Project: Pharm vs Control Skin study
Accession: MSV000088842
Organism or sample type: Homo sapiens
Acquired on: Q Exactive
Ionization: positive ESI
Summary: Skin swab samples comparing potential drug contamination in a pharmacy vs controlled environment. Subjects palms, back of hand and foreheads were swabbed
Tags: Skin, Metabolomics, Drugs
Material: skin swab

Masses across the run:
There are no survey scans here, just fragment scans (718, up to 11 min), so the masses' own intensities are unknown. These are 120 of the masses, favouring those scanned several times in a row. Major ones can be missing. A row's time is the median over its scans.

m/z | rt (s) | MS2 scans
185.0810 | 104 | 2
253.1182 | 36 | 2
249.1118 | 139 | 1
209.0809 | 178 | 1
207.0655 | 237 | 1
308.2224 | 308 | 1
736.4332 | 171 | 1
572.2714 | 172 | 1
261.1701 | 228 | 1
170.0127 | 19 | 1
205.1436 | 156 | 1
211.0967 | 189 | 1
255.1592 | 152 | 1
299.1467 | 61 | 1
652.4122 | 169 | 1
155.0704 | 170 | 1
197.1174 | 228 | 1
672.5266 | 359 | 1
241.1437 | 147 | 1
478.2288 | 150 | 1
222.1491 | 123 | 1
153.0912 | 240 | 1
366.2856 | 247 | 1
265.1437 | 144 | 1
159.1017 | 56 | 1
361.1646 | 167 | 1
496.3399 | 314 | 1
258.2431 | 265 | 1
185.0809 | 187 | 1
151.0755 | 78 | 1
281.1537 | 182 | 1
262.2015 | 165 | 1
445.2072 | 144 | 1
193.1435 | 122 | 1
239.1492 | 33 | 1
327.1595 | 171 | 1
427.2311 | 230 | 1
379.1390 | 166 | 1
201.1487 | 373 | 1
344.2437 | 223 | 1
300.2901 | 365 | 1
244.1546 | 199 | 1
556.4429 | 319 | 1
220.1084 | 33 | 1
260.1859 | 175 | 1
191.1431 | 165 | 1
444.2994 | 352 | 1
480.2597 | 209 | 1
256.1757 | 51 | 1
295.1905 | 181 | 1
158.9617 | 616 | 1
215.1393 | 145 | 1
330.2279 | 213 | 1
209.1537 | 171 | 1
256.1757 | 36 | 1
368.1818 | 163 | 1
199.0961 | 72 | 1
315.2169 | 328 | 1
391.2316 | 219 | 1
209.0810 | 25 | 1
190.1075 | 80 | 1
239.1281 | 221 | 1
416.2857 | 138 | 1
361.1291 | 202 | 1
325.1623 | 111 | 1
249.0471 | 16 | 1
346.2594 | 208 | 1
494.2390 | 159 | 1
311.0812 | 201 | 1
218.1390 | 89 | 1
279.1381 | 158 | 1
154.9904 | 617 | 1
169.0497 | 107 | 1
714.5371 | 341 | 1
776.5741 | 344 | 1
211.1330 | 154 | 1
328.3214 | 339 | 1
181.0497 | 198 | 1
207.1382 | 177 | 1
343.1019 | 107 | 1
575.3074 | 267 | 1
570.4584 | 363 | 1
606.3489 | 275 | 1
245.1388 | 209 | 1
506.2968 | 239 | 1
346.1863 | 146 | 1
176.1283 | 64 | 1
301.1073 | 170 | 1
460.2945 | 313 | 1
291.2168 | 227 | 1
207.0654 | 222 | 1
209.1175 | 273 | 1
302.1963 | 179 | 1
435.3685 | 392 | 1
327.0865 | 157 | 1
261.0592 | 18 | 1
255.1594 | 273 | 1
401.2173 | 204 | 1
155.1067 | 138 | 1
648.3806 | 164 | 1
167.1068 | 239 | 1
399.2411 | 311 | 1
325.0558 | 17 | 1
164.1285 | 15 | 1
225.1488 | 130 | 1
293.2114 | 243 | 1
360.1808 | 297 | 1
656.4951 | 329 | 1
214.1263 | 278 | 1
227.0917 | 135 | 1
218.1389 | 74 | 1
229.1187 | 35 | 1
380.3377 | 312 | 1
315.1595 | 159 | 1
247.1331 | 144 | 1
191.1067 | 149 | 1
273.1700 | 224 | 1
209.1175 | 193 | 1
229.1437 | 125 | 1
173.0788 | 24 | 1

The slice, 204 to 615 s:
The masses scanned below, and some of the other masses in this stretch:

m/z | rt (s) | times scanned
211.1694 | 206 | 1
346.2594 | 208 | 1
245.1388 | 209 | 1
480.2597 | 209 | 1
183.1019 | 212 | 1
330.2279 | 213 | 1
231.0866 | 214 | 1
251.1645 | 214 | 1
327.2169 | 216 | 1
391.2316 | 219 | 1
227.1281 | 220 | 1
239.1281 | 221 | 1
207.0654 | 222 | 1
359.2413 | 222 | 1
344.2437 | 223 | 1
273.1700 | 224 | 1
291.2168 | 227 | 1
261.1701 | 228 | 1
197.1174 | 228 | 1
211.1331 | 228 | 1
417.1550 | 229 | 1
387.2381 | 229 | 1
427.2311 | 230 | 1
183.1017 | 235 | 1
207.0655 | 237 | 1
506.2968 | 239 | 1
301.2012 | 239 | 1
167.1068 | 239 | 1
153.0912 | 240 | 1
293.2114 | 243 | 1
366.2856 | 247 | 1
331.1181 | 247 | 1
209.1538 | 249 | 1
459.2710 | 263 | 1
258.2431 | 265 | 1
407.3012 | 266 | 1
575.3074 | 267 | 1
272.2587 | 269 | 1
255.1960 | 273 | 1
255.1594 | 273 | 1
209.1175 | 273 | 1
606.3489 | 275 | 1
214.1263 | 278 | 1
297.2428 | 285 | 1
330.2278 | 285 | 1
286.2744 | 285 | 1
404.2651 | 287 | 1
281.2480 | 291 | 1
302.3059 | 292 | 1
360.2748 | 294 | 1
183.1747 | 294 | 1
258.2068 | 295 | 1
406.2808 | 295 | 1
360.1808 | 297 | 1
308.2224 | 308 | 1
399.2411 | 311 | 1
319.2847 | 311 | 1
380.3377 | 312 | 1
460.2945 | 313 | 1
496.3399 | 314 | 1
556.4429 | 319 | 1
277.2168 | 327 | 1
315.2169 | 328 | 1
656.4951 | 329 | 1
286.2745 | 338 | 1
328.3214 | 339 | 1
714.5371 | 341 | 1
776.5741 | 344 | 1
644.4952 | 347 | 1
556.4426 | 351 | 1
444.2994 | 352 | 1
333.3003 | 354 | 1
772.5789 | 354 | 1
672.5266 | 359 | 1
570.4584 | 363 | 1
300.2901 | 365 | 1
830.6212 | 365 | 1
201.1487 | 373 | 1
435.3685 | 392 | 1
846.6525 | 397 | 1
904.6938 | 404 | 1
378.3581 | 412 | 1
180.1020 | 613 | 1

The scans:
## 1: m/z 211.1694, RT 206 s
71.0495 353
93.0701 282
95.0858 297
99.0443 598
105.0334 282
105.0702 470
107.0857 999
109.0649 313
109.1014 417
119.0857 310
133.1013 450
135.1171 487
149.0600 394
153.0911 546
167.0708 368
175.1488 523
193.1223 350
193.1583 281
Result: Likely formula C13H22O2 ([M+H]+, ion C13H23O2+).
Assigned peaks:
71.0495 = C4H7O+
93.0701 = C7H9+
95.0858 = C7H11+
99.0443 = C5H7O2+
105.0702 = C8H9+
107.0857 = C8H11+
109.0649 = C7H9O+
109.1014 = C8H13+
133.1013 = C10H13+
135.1171 = C10H15+ (loss of C3H8O2)
153.0911 = C9H13O2+ (loss of C4H10)
175.1488 = C13H19+ (loss of 2 H2O)
193.1583 = C13H21O+ (loss of H2O)

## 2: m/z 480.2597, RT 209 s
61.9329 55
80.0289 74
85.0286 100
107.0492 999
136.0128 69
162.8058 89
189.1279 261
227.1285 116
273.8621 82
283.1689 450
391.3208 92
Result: Tentatively OCC1OC(OC(CCCCc2ccc(O)cc2)CCc2ccc(O)cc2)C(O)C(O)C1O or a related isomer (C25H34O8, [M+NH4]+). Likely class: Diarylheptanoids.
Assigned peaks:
85.0286 = C4H5O2+
107.0492 = C7H7O+
189.1279 = C13H17O+
227.1285 = C12H19O4+
283.1689 = C19H23O2+

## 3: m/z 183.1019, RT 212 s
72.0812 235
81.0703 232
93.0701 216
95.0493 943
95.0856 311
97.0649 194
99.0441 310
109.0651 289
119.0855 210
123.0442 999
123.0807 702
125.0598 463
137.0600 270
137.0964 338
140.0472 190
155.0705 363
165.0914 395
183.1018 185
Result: Composition C10H15O3+; not identified further.
Assigned peaks:
81.0703 = C6H9+
93.0701 = C7H9+ (loss of C3H6O3)
95.0493 = C6H7O+ (loss of C4H8O2)
95.0856 = C7H11+ (loss of C3H4O3)
97.0649 = C6H9O+ (loss of C4H6O2)
99.0441 = C5H7O2+ (loss of C5H8O)
109.0651 = C7H9O+ (loss of C3H6O2)
119.0855 = C9H11+ (loss of CH2O2 + H2O)
123.0442 = C7H7O2+ (loss of C3H8O)
123.0807 = C8H11O+ (loss of C2H4O2)
125.0598 = C7H9O2+ (loss of C3H6O)
137.0600 = C8H9O2+ (loss of C2H6O)
137.0964 = C9H13O+ (loss of CH2O2)
140.0472 = C7H8O3+•
155.0705 = C8H11O3+ (loss of C2H4)
165.0914 = C10H13O2+ (loss of H2O)
183.1018 = C10H15O3+ (precursor)

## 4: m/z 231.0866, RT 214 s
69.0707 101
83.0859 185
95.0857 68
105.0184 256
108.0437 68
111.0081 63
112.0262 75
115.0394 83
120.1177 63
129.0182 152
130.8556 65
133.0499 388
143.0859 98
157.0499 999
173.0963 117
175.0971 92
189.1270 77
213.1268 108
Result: Likely formula C10H14O6 ([M+H]+, ion C10H15O6+).
Possible structures (probability):
5-ethoxy-3-ethoxycarbonyl-3-hydroxy-5-oxopentanoic acid, CCOC(=O)CC(O)(CC(=O)O)C(=O)OCC as [M+H-H2O]+: 0.07
CCOC(=O)CC(=O)CC(=O)C(=O)OCC as [M+H]+ (in silico): 0.06
CCOC(=O)CC(O)(CC(=O)OCC)C(=O)O as [M+H-H2O]+: 0.05
something else: 0.82
Assigned peaks:
69.0707 = C5H9+
83.0859 = C6H11+
95.0857 = C7H11+
105.0184 = C3H5O4+
111.0081 = C5H3O3+
115.0394 = C5H7O3+
129.0182 = C5H5O4+
133.0499 = C5H9O4+ (loss of C5H6O2)
157.0499 = C7H9O4+ (loss of C3H6O2)
175.0971 = C8H15O4+ (loss of C2O2)

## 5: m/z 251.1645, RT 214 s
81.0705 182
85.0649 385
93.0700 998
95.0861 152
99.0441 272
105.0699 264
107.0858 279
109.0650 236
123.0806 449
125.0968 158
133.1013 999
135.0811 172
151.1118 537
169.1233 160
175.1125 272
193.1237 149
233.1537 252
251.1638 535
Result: Composition C15H23O3+; not identified further.
Assigned peaks:
81.0705 = C6H9+
85.0649 = C5H9O+
93.0700 = C7H9+
95.0861 = C7H11+
99.0441 = C5H7O2+
105.0699 = C8H9+
107.0858 = C8H11+
109.0650 = C7H9O+
123.0806 = C8H11O+
125.0968 = C8H13O+
133.1013 = C10H13+
135.0811 = C9H11O+
151.1118 = C10H15O+
169.1233 = C10H17O2+ (loss of C5H6O)
175.1125 = C12H15O+ (loss of C3H8O2)
233.1537 = C15H21O2+ (loss of H2O)
251.1638 = C15H23O3+ (precursor)

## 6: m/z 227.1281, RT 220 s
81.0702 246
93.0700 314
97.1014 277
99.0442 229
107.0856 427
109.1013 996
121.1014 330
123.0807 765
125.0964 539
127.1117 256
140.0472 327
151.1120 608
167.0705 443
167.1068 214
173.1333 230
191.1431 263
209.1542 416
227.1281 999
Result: Likely formula C12H18O4 ([M+H]+, ion C12H19O4+). A better scan would help confirm this.
Assigned peaks:
81.0702 = C6H9+
93.0700 = C7H9+
97.1014 = C7H13+
99.0442 = C5H7O2+
107.0856 = C8H11+
109.1013 = C8H13+
121.1014 = C9H13+
123.0807 = C8H11O+
125.0964 = C8H13O+
127.1117 = C8H15O+
140.0472 = C7H8O3+•
151.1120 = C10H15O+ (loss of C2H4O3)
167.0705 = C9H11O3+ (loss of C3H8O)
167.1068 = C10H15O2+ (loss of C2H4O2)
227.1281 = C12H19O4+ (precursor)

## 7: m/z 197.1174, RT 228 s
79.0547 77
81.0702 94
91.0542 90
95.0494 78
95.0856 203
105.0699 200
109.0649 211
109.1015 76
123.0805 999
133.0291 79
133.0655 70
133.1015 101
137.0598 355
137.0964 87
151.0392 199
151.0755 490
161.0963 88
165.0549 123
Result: Composition C11H17O3+; not identified further.
Assigned peaks:
79.0547 = C6H7+
81.0702 = C6H9+
91.0542 = C7H7+
95.0494 = C6H7O+
95.0856 = C7H11+
105.0699 = C8H9+ (loss of C3H8O3)
109.0649 = C7H9O+ (loss of C4H8O2)
109.1015 = C8H13+ (loss of C3H4O3)
123.0805 = C8H11O+ (loss of C3H6O2)
133.0655 = C9H9O+
133.1015 = C10H13+ (loss of CH2O2 + H2O)
137.0598 = C8H9O2+ (loss of C3H8O)
137.0964 = C9H13O+ (loss of C2H4O2)
151.0755 = C9H11O2+ (loss of C2H6O)
161.0963 = C11H13O+ (loss of 2 H2O)

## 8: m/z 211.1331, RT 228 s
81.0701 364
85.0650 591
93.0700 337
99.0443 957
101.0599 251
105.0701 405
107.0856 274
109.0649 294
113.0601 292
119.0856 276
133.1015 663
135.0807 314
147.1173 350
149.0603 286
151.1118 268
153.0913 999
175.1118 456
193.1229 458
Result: Composition C12H19O3+; not identified further.
Assigned peaks:
81.0701 = C6H9+
85.0650 = C5H9O+
93.0700 = C7H9+
99.0443 = C5H7O2+
101.0599 = C5H9O2+
105.0701 = C8H9+
107.0856 = C8H11+
109.0649 = C7H9O+
113.0601 = C6H9O2+ (loss of C6H10O)
119.0856 = C9H11+ (loss of C3H8O3)
133.1015 = C10H13+ (loss of C2H6O3)
135.0807 = C9H11O+ (loss of C3H8O2)
147.1173 = C11H15+ (loss of CH2O2 + H2O)
149.0603 = C9H9O2+
151.1118 = C10H15O+ (loss of C2H4O2)
153.0913 = C9H13O2+ (loss of C3H6O)
175.1118 = C12H15O+ (loss of 2 H2O)
193.1229 = C12H17O2+ (loss of H2O)

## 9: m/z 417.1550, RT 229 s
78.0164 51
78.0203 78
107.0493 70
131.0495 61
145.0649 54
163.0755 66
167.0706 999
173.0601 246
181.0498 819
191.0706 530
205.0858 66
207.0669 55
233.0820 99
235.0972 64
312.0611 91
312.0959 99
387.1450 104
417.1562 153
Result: Composition C22H25O8+; not identified further. Likely class: Furanoid lignans.
Assigned peaks:
107.0493 = C7H7O+
131.0495 = C9H7O+
145.0649 = C10H9O+
163.0755 = C10H11O2+
167.0706 = C9H11O3+
173.0601 = C11H9O2+
181.0498 = C9H9O4+
191.0706 = C11H11O3+
205.0858 = C12H13O3+
233.0820 = C13H13O4+
235.0972 = C13H15O4+
387.1450 = C21H23O7+ (loss of CH2O)
417.1562 = C22H25O8+ (precursor)

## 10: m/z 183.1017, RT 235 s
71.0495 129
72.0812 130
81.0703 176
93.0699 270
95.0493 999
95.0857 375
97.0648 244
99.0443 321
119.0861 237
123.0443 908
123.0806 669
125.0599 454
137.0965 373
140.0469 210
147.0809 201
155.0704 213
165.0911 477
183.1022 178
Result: Composition C10H15O3+; not identified further.
Assigned peaks:
71.0495 = C4H7O+
81.0703 = C6H9+
93.0699 = C7H9+ (loss of C3H6O3)
95.0493 = C6H7O+ (loss of C4H8O2)
95.0857 = C7H11+ (loss of C3H4O3)
97.0648 = C6H9O+ (loss of C4H6O2)
99.0443 = C5H7O2+ (loss of C5H8O)
119.0861 = C9H11+ (loss of CH2O2 + H2O)
123.0443 = C7H7O2+ (loss of C3H8O)
123.0806 = C8H11O+ (loss of C2H4O2)
125.0599 = C7H9O2+ (loss of C3H6O)
137.0965 = C9H13O+ (loss of CH2O2)
140.0469 = C7H8O3+•
147.0809 = C10H11O+ (loss of 2 H2O)
155.0704 = C8H11O3+ (loss of C2H4)
165.0911 = C10H13O2+ (loss of H2O)
183.1022 = C10H15O3+ (precursor)

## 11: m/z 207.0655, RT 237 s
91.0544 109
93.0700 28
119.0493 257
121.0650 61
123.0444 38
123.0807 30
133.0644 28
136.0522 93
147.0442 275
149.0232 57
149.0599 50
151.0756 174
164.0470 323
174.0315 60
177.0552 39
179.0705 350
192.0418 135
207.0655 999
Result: Level 3: related to the [M+H-H2O]+ ion of 3,4-Dimethoxycinnamic acid, COc1ccc(C=CC(=O)O)cc1OC, with +O (+15.9949 Da). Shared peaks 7, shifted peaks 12. Ion formula C11H11O4+. The scaffold is a hypothesis.
Assigned peaks:
91.0544 = C7H7+
119.0493 = C8H7O+ (loss of C3H4O3)
121.0650 = C8H9O+ (loss of C3H2O3)
123.0444 = C7H7O2+ (loss of C4H4O2)
133.0644 = C9H9O+ (loss of C2H2O3)
136.0522 = C8H8O2+•
147.0442 = C9H7O2+ (loss of C2H4O2)
149.0232 = C8H5O3+ (loss of C3H6O)
149.0599 = C9H9O2+ (loss of C2H2O2)
151.0756 = C9H11O2+ (loss of C2O2)
164.0470 = C9H8O3+•
177.0552 = C10H9O3+ (loss of CH2O)
179.0705 = C10H11O3+ (loss of CO)
192.0418 = C10H8O4+•
207.0655 = C11H11O4+ (precursor)

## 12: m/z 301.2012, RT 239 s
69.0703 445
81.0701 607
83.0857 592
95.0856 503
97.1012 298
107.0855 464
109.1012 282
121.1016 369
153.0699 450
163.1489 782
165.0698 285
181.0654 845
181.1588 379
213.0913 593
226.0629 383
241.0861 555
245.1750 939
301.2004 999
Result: Tentative composition C16H29O5+.
Possible structures for C16H28O5 [M+H]+ (probability):
13-(oxiran-2-ylmethoxy)-13-oxotridecanoic acid, O=C(O)CCCCCCCCCCCC(=O)OCC1CO1: 0.08
3-hydroxy-1,5-dioxacyclooctadecane-6,18-dione, O=C1CCCCCCCCCCCC(=O)OCC(O)CO1: 0.06
O=C1CCCCCCCCCCCC(=O)OC(CO)CO1 (in silico): 0.03
something else: 0.83
Assigned peaks:
69.0703 = C5H9+
81.0701 = C6H9+
83.0857 = C6H11+
95.0856 = C7H11+
97.1012 = C7H13+
107.0855 = C8H11+
109.1012 = C8H13+
121.1016 = C9H13+
153.0699 = C12H9+
163.1489 = C12H19+
181.1588 = C12H21O+
245.1750 = C13H25O4+ (loss of C3H4O)
301.2004 = C16H29O5+ (precursor)

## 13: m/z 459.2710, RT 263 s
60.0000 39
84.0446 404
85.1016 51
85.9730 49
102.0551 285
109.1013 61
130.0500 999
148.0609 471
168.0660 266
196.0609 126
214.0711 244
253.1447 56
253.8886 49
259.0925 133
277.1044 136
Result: Tentatively CCCCCCCCCCCC(=O)NC(CCC(=O)NC(CCC(=O)O)C(=O)O)C(=O)O or a related isomer (C22H38N2O8, [M+H]+). Likely class: Carboxylic acids and derivatives.
Assigned peaks:
84.0446 = C4H6NO+
85.1016 = C6H13+
102.0551 = C4H8NO2+
109.1013 = C8H13+
130.0500 = C5H8NO3+
148.0609 = C5H10NO4+
168.0660 = C8H10NO3+
196.0609 = C9H10NO4+
214.0711 = C9H12NO5+
253.1447 = C14H21O4+
259.0925 = C10H15N2O6+
277.1044 = C10H17N2O7+

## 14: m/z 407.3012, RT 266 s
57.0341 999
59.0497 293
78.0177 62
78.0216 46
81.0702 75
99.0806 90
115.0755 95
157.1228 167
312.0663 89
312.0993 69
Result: [M+H]+ of C21H42O7; best candidate, uncertain: C=CCOCC(C)OCC(C)OCC(C)OCC(C)OCC(C)OCC(C)O. Likely class: Organooxygen compounds.
Possible structures for C21H42O7 [M+H]+ (probability):
C=CCOCC(C)OCC(C)OCC(C)OCC(C)OCC(C)OCC(C)O: 0.53
something else: 0.47
Assigned peaks:
57.0341 = C3H5O+
59.0497 = C3H7O+
81.0702 = C6H9+
99.0806 = C6H11O+
115.0755 = C6H11O2+
157.1228 = C9H17O2+

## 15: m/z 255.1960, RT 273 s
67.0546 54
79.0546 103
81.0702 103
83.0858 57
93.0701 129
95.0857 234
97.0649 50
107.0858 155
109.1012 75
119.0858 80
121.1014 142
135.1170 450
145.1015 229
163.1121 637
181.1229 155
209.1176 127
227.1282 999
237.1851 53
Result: Composition C15H27O3+; not identified further. Much of the strong signal is not assigned to this ion.

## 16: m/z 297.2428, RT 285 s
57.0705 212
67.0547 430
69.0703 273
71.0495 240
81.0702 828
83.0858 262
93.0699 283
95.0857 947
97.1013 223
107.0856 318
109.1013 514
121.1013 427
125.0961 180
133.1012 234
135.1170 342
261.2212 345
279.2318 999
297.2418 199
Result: Composition C18H33O3+; not identified further.
Assigned peaks:
57.0705 = C4H9+
67.0547 = C5H7+
69.0703 = C5H9+
71.0495 = C4H7O+
81.0702 = C6H9+
83.0858 = C6H11+
93.0699 = C7H9+
95.0857 = C7H11+
97.1013 = C7H13+
107.0856 = C8H11+
109.1013 = C8H13+
121.1013 = C9H13+
125.0961 = C8H13O+
133.1012 = C10H13+
135.1170 = C10H15+
261.2212 = C18H29O+ (loss of 2 H2O)
279.2318 = C18H31O2+ (loss of H2O)
297.2418 = C18H33O3+ (precursor)

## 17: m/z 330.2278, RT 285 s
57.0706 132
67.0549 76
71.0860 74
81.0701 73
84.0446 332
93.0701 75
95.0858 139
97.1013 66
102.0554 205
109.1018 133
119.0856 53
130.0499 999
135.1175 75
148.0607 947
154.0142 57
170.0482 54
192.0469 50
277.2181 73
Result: [M+H]+ of glutamate dodecanoic acid (C17H31NO5); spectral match. CCCCCCCCCCCC(=O)NC(CCC(=O)O)C(=O)O Chain isomers are possible.
Assigned peaks:
57.0706 = C4H9+
67.0549 = C5H7+
71.0860 = C5H11+
81.0701 = C6H9+
84.0446 = C4H6NO+
95.0858 = C7H11+
97.1013 = C7H13+
102.0554 = C4H8NO2+
109.1018 = C8H13+
130.0499 = C5H8NO3+
148.0607 = C5H10NO4+

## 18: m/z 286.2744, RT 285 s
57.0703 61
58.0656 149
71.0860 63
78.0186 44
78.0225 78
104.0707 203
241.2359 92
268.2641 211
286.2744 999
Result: Composition C17H36NO2+; not identified further.
Possible structures for C17H35NO2 [M+H]+ (probability):
CCCCCCCCCCCCCNC(C)(C)C(=O)O: 0.12
carboxymethyl-dimethyl-tridecylazanium, CCCCCCCCCCCCC[N+](C)(C)CC(=O)[O-]: 0.07
something else: 0.81
Assigned peaks:
57.0703 = C4H9+
58.0656 = C3H8N+
71.0860 = C5H11+
104.0707 = C4H10NO2+
268.2641 = C17H34NO+ (loss of H2O)
286.2744 = C17H36NO2+ (precursor)

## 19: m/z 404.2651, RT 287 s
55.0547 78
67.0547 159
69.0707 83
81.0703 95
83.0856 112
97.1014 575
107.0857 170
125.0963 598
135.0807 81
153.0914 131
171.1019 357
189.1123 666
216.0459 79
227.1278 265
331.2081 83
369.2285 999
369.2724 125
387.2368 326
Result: Likely formula C20H34O7 ([M+NH4]+, ion C20H38NO7+).
Assigned peaks:
55.0547 = C4H7+
67.0547 = C5H7+
69.0707 = C5H9+
81.0703 = C6H9+
83.0856 = C6H11+
97.1014 = C7H13+
107.0857 = C8H11+
125.0963 = C8H13O+
135.0807 = C9H11O+
153.0914 = C9H13O2+
171.1019 = C9H15O3+
189.1123 = C9H17O4+
227.1278 = C12H19O4+
369.2285 = C20H33O6+ (loss of H2O + NH3)

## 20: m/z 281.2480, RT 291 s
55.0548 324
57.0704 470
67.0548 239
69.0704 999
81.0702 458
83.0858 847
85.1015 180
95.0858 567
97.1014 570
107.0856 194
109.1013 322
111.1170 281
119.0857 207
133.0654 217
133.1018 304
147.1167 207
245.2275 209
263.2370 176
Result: Composition C18H33O2+; not identified further. Likely class: Fatty Acyls.
Assigned peaks:
55.0548 = C4H7+
57.0704 = C4H9+
67.0548 = C5H7+
69.0704 = C5H9+
81.0702 = C6H9+
83.0858 = C6H11+
85.1015 = C6H13+
95.0858 = C7H11+
97.1014 = C7H13+
107.0856 = C8H11+
109.1013 = C8H13+
111.1170 = C8H15+
119.0857 = C9H11+
133.1018 = C10H13+
147.1167 = C11H15+
245.2275 = C18H29+ (loss of 2 H2O)
263.2370 = C18H31O+ (loss of H2O)

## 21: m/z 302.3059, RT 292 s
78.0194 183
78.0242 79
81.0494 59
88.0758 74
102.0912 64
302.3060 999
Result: Composition C18H40NO2+; not identified further.

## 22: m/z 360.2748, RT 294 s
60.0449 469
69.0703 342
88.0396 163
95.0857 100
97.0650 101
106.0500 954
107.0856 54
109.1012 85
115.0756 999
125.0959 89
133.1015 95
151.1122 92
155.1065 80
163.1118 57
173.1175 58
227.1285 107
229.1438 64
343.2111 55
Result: Likely formula C19H37NO5 ([M+H]+, ion C19H38NO5+). Likely class: Carboxylic acids and derivatives.
Assigned peaks:
60.0449 = C2H6NO+
69.0703 = C5H9+
88.0396 = C3H6NO2+
95.0857 = C7H11+
97.0650 = C6H9O+
106.0500 = C3H8NO3+
107.0856 = C8H11+
109.1012 = C8H13+
115.0756 = C6H11O2+
125.0959 = C8H13O+
133.1015 = C10H13+
151.1122 = C10H15O+
155.1065 = C9H15O2+
163.1118 = C11H15O+
173.1175 = C9H17O3+
229.1438 = C12H21O4+

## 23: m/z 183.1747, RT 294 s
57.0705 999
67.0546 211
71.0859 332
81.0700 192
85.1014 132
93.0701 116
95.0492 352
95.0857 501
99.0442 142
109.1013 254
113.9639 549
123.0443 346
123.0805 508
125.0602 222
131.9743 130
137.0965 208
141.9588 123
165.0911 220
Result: Tentatively Dodecanoic acid, CCCCCCCCCCCC(=O)O or a related isomer (C12H24O2, [M+H-H2O]+).

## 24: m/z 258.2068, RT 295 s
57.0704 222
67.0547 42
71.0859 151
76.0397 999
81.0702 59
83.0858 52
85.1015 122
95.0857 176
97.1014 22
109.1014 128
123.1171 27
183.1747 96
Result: C14H27NO3, seen as [M+H]+. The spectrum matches N-Lauroylglycine, CCCCCCCCCCCC(=O)NCC(=O)O (MSI level 2). Branching and double-bond position are not determined by this spectrum. (Carboxylic acids and derivatives).
Assigned peaks:
57.0704 = C4H9+
67.0547 = C5H7+
71.0859 = C5H11+
76.0397 = C2H6NO2+
81.0702 = C6H9+
83.0858 = C6H11+
85.1015 = C6H13+
95.0857 = C7H11+
97.1014 = C7H13+
109.1014 = C8H13+
123.1171 = C9H15+

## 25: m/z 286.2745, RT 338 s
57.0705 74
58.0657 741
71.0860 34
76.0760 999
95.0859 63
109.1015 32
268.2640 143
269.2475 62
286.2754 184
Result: Tentatively N-(2-hydroxypropyl)tetradecanamide, CCCCCCCCCCCCCC(=O)NCC(C)O or a related isomer (C17H35NO2, [M+H]+). Likely class: Fatty Acyls.
Assigned peaks:
57.0705 = C4H9+
58.0657 = C3H8N+
76.0760 = C3H10NO+
95.0859 = C7H11+
268.2640 = C17H34NO+ (loss of H2O)
269.2475 = C17H33O2+ (loss of NH3)
286.2754 = C17H36NO2+ (precursor)

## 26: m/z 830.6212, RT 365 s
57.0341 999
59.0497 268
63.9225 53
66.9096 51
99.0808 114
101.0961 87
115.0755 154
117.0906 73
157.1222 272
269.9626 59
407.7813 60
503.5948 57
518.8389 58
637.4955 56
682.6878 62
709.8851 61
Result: Likely formula C42H84O14 ([M+NH4]+, ion C42H88NO14+).
Possible structures for C42H84O14 [M+NH4]+ (probability):
C=CCOC(C)COC(C)COC(C)COC(C)COC(C)COC(C)COC(C)COC(C)COC(C)COC(C)COC(C)COC(C)COC(C)CO (in silico): 0.15
C=CCOCC(C)OCC(C)OCC(C)OCC(C)OCC(C)OCC(C)OCC(C)OCC(C)OCC(C)OCC(C)OCC(C)OCC(C)OCC(C)O (in silico): 0.06
something else: 0.79
Assigned peaks:
57.0341 = C3H5O+
59.0497 = C3H7O+
99.0808 = C6H11O+
101.0961 = C6H13O+
115.0755 = C6H11O2+
117.0906 = C6H13O2+
157.1222 = C9H17O2+

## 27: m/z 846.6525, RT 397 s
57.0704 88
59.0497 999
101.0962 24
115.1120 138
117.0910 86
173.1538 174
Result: Likely formula C43H88O14 ([M+NH4]+, ion C43H92NO14+). A better scan would help confirm this.
Assigned peaks:
57.0704 = C4H9+
59.0497 = C3H7O+
115.1120 = C7H15O+
117.0910 = C6H13O2+
173.1538 = C10H21O2+

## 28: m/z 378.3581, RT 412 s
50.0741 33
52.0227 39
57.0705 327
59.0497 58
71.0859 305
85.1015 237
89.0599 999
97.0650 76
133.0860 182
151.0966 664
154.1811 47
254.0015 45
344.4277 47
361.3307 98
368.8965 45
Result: Tentatively 2-[2-(2-pentadecoxyethoxy)ethoxy]ethanol, CCCCCCCCCCCCCCCOCCOCCOCCO or a related isomer (C21H44O4, [M+NH4]+). Likely class: Organooxygen compounds.
Assigned peaks:
57.0705 = C4H9+
59.0497 = C3H7O+
71.0859 = C5H11+
85.1015 = C6H13+
97.0650 = C6H9O+
151.0966 = C6H15O4+
361.3307 = C21H45O4+ (loss of NH3)

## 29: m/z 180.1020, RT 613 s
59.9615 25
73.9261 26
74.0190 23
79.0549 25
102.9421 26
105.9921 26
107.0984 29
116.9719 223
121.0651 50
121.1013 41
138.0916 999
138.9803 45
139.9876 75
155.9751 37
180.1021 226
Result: Likely formula C10H13NO2 ([M+H]+, ion C10H14NO2+).
Assigned peaks:
121.0651 = C8H9O+ (loss of C2H5NO)
121.1013 = C9H13+ (loss of CHNO2)
138.0916 = C8H12NO+ (loss of C2H2O)
180.1021 = C10H14NO2+ (precursor)

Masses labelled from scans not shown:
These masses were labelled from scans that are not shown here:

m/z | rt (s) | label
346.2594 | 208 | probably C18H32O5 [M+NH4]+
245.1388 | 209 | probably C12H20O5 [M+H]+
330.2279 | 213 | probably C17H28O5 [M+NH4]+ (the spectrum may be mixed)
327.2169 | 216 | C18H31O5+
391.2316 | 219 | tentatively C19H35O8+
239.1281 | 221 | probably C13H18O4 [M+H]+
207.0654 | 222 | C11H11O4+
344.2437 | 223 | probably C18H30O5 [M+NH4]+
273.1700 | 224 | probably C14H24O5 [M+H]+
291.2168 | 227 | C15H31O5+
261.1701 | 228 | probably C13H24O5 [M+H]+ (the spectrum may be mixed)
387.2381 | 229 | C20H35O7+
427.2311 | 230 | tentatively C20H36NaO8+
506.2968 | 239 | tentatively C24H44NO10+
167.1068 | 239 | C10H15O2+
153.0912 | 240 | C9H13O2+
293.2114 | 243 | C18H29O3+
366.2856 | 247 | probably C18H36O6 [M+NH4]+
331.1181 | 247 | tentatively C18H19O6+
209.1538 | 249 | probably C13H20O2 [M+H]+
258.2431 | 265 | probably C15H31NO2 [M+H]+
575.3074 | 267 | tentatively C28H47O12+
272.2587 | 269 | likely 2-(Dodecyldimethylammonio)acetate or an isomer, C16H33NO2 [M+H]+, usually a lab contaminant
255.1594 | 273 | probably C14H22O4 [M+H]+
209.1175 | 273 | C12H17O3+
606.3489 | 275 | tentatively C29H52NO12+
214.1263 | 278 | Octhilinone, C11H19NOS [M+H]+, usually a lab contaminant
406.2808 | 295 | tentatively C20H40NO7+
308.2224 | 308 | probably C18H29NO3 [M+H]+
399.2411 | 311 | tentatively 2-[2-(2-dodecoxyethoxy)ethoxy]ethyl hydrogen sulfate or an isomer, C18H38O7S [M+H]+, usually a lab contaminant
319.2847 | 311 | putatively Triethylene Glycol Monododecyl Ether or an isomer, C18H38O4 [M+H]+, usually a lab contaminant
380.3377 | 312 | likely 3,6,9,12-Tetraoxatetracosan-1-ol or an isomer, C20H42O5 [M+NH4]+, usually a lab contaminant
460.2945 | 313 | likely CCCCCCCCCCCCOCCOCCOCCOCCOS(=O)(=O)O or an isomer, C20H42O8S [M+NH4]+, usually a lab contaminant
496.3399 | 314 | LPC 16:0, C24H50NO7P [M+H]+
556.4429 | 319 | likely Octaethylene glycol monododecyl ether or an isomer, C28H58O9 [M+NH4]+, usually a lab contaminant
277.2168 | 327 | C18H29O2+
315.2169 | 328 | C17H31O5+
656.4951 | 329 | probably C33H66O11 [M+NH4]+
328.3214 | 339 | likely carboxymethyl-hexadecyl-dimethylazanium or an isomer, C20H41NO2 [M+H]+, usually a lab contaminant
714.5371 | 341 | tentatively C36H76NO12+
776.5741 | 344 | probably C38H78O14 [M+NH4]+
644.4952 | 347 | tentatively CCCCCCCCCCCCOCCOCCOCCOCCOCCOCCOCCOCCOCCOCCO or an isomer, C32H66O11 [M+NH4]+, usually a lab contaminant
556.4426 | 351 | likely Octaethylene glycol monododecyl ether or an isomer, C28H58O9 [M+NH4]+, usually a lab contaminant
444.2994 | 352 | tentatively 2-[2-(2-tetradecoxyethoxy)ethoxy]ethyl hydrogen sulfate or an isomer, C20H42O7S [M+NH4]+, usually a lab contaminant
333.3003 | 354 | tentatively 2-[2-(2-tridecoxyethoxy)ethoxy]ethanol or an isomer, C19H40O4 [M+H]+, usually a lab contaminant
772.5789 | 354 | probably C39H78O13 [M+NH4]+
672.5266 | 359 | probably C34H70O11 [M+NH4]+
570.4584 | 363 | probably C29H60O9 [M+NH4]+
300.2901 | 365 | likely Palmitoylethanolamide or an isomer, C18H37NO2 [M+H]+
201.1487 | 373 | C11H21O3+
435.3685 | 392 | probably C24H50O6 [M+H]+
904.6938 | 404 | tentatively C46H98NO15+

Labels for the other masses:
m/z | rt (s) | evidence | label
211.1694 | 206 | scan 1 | probably C13H22O2 [M+H]+
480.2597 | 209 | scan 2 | tentatively OCC1OC(OC(CCCCc2ccc(O)cc2)CCc2ccc(O)cc2)C(O)C(O)C1O or an isomer, C25H34O8 [M+NH4]+
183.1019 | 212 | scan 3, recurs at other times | C10H15O3+ (perhaps background, or a peak's tail)
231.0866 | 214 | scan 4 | probably C10H14O6 [M+H]+
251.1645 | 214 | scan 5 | C15H23O3+
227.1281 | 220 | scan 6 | probably C12H18O4 [M+H]+
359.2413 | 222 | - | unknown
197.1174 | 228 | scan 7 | C11H17O3+
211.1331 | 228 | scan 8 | C12H19O3+
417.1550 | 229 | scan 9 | C22H25O8+
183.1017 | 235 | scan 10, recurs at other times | C10H15O3+ (perhaps background, or a peak's tail)
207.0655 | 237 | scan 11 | C11H11O4+
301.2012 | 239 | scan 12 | tentatively C16H29O5+
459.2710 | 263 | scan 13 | tentatively CCCCCCCCCCCC(=O)NC(CCC(=O)NC(CCC(=O)O)C(=O)O)C(=O)O or an isomer, C22H38N2O8 [M+H]+
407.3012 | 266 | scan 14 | tentatively C=CCOCC(C)OCC(C)OCC(C)OCC(C)OCC(C)OCC(C)O, C21H42O7 [M+H]+, usually a lab contaminant
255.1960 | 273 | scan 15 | probably C15H27O3+ (the spectrum may be mixed)
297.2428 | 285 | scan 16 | C18H33O3+
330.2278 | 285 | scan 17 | putatively glutamate dodecanoic acid or an isomer, C17H31NO5 [M+H]+
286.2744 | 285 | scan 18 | C17H36NO2+
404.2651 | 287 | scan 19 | probably C20H34O7 [M+NH4]+
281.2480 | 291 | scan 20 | C18H33O2+
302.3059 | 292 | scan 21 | probably C18H40NO2+
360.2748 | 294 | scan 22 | probably C19H37NO5 [M+H]+
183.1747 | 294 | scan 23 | tentatively Dodecanoic acid or an isomer, C12H24O2 [M+H-H2O]+
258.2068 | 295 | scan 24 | putatively N-Lauroylglycine or an isomer, C14H27NO3 [M+H]+
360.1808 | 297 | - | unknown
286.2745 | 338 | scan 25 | tentatively N-(2-hydroxypropyl)tetradecanamide or an isomer, C17H35NO2 [M+H]+, usually a lab contaminant
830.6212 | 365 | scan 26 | probably C42H84O14 [M+NH4]+
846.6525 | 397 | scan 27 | probably C43H88O14 [M+NH4]+
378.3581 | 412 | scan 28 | tentatively 2-[2-(2-pentadecoxyethoxy)ethoxy]ethanol or an isomer, C21H44O4 [M+NH4]+, usually a lab contaminant
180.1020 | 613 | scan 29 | probably C10H13NO2 [M+H]+